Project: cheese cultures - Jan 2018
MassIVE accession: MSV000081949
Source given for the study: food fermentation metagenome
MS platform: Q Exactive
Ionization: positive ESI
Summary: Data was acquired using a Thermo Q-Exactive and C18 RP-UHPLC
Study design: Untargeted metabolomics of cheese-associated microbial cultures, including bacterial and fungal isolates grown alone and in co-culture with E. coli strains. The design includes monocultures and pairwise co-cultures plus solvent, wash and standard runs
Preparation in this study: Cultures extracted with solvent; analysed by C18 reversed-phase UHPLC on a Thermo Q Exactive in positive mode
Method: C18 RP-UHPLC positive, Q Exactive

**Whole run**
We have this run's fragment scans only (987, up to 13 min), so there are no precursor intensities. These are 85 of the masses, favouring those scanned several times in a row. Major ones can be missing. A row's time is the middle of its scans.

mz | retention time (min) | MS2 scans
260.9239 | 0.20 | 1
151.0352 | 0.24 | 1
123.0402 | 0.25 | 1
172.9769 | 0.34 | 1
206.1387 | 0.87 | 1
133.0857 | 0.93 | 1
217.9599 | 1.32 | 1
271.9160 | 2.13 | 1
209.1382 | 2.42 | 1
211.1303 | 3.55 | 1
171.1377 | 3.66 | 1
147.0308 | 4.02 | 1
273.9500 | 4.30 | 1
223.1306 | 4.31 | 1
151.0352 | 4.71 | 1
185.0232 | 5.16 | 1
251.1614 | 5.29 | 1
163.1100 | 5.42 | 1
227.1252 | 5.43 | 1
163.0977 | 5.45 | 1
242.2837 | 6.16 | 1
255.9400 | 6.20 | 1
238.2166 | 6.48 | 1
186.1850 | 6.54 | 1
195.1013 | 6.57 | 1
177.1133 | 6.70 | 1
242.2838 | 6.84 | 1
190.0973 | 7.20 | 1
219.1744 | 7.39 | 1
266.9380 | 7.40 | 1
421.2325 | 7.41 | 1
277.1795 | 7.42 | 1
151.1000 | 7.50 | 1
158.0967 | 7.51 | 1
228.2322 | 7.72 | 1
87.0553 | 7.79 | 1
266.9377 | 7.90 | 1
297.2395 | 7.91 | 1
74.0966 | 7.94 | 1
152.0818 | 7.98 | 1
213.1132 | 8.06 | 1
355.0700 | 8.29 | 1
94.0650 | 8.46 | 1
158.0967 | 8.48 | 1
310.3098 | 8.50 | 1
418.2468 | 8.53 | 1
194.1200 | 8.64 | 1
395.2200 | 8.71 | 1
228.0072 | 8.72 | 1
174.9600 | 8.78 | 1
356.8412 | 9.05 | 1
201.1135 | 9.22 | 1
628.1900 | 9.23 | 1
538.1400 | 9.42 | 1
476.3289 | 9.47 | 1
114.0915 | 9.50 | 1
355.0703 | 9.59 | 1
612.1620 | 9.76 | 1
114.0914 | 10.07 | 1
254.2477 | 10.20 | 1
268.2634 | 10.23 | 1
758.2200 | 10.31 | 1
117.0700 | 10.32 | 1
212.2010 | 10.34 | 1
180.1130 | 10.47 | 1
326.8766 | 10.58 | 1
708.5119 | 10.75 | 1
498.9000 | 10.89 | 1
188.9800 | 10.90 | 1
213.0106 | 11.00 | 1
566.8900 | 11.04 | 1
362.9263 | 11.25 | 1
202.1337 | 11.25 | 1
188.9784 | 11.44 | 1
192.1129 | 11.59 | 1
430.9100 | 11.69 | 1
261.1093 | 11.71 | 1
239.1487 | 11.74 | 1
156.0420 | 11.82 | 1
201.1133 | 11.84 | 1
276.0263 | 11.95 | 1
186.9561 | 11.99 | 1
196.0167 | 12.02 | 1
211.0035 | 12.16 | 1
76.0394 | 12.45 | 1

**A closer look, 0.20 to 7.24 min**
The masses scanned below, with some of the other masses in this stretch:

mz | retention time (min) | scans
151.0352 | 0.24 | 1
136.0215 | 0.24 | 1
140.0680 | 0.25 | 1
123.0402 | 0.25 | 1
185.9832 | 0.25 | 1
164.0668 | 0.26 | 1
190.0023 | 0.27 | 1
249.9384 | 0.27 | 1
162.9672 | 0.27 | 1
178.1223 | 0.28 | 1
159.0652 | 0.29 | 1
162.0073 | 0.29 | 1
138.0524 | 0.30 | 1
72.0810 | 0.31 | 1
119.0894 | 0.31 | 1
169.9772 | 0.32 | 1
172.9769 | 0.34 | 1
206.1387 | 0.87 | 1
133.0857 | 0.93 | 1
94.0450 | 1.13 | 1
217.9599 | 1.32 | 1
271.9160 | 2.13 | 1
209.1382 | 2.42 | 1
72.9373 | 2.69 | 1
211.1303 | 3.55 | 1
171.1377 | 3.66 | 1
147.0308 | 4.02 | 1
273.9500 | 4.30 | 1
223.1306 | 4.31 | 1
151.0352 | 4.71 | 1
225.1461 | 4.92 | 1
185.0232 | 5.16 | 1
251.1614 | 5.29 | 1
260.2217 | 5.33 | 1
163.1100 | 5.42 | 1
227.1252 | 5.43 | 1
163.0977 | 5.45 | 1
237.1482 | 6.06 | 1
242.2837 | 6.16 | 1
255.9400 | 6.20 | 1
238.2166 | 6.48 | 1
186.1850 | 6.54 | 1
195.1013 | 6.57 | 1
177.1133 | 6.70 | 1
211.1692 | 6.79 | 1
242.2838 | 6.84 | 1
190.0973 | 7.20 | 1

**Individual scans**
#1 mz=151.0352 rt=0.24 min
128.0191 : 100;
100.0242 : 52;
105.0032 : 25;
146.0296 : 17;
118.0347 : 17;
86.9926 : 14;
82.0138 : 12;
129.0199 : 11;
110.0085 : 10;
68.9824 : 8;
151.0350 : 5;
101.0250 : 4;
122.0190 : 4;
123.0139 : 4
Reads as magnesium adduct ion (MgC5H7N2O2+).

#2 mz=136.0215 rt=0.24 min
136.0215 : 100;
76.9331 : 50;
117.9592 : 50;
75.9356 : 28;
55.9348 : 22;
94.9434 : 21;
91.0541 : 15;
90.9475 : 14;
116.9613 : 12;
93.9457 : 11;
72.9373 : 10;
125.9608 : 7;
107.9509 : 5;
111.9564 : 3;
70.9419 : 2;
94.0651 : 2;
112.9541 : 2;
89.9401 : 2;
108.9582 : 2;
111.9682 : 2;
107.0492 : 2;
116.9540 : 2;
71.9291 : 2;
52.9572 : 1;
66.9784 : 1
Likely inorganic or metal-containing ion.

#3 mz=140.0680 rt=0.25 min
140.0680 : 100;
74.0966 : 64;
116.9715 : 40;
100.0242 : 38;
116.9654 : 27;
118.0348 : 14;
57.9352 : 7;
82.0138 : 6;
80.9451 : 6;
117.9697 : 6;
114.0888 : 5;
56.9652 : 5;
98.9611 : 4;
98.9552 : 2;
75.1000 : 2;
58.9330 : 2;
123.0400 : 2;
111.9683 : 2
Ion formula probably C5H11NNaO2+. This ion alone may not settle the call. Some main peaks are unassigned, so the spectrum may be mixed.

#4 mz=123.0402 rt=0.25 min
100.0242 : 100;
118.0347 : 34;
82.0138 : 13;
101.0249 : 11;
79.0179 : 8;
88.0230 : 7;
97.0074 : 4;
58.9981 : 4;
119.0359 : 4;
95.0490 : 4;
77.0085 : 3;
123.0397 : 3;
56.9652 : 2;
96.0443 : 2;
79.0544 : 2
Reads as magnesium adduct ion (MgC4H7N2O+).

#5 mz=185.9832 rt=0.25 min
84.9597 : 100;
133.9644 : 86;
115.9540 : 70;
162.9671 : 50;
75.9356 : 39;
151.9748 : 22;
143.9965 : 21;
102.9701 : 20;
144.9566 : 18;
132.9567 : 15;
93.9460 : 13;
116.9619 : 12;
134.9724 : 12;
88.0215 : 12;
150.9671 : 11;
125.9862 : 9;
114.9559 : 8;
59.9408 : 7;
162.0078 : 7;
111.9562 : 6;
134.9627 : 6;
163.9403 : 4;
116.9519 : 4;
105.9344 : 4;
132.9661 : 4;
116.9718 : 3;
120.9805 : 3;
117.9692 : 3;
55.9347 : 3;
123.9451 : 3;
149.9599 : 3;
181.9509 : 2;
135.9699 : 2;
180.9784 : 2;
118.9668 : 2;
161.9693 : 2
Likely inorganic or metal-containing ion.

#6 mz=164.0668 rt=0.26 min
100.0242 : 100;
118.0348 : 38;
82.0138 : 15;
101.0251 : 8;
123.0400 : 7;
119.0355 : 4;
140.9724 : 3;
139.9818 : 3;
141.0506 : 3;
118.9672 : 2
Reads as magnesium adduct ion (MgC6H10N3O+).

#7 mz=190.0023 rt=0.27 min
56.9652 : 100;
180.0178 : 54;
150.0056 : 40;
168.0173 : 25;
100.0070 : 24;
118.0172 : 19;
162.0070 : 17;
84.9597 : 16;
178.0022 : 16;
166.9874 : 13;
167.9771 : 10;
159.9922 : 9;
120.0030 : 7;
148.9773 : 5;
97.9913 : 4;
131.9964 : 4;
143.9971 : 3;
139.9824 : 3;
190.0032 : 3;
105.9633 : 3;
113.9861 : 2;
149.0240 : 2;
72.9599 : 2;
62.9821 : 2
Reads as calcium adduct ion (CaC4H8NO5+).

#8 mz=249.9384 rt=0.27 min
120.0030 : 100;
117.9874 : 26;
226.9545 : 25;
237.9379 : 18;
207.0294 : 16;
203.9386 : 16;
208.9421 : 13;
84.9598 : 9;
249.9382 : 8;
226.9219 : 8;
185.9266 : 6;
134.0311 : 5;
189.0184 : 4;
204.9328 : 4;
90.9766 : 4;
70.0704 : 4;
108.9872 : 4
Likely inorganic or metal-containing ion.

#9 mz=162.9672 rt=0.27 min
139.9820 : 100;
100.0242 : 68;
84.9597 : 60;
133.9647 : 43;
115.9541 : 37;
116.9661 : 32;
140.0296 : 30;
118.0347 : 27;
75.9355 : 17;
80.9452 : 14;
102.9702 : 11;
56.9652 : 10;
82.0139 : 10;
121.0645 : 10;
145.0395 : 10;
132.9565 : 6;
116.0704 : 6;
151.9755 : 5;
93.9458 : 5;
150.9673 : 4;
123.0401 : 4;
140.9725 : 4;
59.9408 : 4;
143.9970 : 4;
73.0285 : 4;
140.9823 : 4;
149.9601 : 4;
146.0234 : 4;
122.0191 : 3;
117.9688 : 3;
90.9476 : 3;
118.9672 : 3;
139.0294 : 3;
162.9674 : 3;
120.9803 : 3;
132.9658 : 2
Likely inorganic or metal-containing ion.

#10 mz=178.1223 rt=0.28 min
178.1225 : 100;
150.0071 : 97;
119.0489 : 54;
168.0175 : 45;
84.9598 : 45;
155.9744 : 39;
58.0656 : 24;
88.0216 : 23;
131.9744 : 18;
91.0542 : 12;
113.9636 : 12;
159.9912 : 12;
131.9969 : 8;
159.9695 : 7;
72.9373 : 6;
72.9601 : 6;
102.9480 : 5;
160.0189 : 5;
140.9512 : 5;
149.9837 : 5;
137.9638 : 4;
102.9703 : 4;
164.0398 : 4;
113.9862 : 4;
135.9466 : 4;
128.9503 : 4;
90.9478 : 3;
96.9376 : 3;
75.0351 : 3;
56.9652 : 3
Ion formula probably C11H16NO+. Some main peaks are unassigned, so the spectrum may be mixed.

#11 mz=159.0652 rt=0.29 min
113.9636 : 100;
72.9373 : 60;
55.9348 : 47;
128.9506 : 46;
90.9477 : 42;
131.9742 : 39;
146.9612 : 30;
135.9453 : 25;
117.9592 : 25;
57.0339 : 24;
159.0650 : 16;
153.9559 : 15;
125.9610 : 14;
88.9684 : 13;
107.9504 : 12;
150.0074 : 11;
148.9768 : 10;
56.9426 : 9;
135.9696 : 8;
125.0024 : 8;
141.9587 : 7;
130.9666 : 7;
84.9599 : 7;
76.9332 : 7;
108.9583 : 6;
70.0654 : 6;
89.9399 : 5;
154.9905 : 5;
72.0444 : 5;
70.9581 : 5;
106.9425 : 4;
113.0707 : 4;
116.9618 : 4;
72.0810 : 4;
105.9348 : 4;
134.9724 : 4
Ion formula probably C7H11O4+. This spectrum alone may not be enough to confirm it. Some main peaks are unassigned, so the spectrum may be mixed.

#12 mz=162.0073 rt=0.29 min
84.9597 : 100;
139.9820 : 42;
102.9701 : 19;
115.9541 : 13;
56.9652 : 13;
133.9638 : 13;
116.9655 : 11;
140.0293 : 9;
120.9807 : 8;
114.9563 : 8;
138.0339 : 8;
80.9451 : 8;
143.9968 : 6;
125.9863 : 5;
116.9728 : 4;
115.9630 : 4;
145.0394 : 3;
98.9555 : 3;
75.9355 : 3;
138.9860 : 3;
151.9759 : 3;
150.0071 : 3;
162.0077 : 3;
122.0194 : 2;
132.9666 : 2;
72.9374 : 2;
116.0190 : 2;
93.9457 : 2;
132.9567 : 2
Likely inorganic or metal-containing ion.

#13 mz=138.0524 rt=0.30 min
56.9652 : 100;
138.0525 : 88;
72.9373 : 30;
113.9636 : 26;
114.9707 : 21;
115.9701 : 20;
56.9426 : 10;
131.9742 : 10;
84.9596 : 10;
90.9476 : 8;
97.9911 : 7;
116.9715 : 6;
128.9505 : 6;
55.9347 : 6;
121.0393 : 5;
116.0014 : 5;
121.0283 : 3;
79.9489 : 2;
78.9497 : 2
Likely inorganic or metal-containing ion.

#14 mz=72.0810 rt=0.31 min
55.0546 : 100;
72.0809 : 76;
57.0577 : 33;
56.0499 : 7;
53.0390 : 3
Ion formula probably C4H10N+.
Fragment ions: 72.0809 = C4H10N+ (precursor); 56.0499 = C3H6N+ (CH4 lost); 55.0546 = C4H7+ (NH3 lost)

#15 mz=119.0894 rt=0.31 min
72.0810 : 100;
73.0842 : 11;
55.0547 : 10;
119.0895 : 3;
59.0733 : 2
No annotation.

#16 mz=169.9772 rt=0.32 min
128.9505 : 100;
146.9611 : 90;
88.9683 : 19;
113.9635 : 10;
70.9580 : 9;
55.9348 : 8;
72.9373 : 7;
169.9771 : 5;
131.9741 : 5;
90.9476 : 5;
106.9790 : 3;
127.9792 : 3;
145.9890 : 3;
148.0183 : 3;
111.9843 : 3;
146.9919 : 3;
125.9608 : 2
Likely inorganic or metal-containing ion.

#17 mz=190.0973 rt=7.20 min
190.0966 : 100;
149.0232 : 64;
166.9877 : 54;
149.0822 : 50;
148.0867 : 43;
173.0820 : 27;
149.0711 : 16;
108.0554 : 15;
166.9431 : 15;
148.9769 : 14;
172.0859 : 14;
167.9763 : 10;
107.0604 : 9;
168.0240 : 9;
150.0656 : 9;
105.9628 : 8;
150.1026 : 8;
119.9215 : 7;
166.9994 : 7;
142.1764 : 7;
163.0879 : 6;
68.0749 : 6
Ion formula probably C10H12N3O+. This scan alone may not settle the call.

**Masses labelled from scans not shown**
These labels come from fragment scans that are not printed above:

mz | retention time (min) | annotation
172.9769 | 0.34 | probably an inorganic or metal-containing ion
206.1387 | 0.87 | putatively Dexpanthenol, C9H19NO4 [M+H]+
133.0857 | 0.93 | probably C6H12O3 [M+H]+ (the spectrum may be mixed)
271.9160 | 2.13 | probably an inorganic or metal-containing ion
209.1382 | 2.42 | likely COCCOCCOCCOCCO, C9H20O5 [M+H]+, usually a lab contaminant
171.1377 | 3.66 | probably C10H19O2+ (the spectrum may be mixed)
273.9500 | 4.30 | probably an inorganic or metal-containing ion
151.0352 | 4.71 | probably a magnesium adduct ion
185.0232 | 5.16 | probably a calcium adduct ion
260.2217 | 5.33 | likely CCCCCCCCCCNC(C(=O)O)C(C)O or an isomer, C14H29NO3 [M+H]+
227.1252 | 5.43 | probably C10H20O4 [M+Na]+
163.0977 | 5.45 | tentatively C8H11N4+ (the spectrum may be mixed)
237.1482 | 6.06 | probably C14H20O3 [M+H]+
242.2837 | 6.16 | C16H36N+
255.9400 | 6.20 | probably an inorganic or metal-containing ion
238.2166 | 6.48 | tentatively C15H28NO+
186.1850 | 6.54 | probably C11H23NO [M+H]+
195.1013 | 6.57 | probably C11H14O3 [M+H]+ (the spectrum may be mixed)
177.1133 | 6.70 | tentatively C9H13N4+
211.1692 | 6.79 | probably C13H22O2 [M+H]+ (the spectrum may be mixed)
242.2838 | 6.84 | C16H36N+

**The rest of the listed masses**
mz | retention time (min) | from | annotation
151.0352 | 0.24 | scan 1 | probably a magnesium adduct ion
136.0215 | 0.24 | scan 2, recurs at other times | probably an inorganic or metal-containing ion (perhaps background, or a peak's tail)
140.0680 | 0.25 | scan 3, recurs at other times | tentatively C5H11NNaO2+ (the spectrum may be mixed) (perhaps background, or a peak's tail)
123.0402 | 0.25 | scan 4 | probably a magnesium adduct ion
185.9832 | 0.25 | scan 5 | probably an inorganic or metal-containing ion
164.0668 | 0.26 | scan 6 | probably a magnesium adduct ion
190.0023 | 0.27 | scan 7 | probably a calcium adduct ion
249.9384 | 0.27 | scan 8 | probably an inorganic or metal-containing ion
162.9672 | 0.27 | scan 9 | probably an inorganic or metal-containing ion
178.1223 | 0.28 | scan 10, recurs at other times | tentatively C11H16NO+ (the spectrum may be mixed) (perhaps background, or a peak's tail)
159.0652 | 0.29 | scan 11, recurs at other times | tentatively C7H11O4+ (the spectrum may be mixed) (perhaps background, or a peak's tail)
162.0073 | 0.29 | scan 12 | probably an inorganic or metal-containing ion
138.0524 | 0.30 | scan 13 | probably an inorganic or metal-containing ion
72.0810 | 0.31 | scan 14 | tentatively C4H10N+
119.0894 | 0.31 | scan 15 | unlabelled
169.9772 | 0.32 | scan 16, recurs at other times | probably an inorganic or metal-containing ion (perhaps background, or a peak's tail)
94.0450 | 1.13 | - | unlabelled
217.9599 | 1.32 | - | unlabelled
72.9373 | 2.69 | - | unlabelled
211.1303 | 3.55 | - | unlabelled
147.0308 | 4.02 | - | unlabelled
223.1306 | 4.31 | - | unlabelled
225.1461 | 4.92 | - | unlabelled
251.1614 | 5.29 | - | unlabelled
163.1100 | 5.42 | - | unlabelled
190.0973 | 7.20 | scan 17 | tentatively C10H12N3O+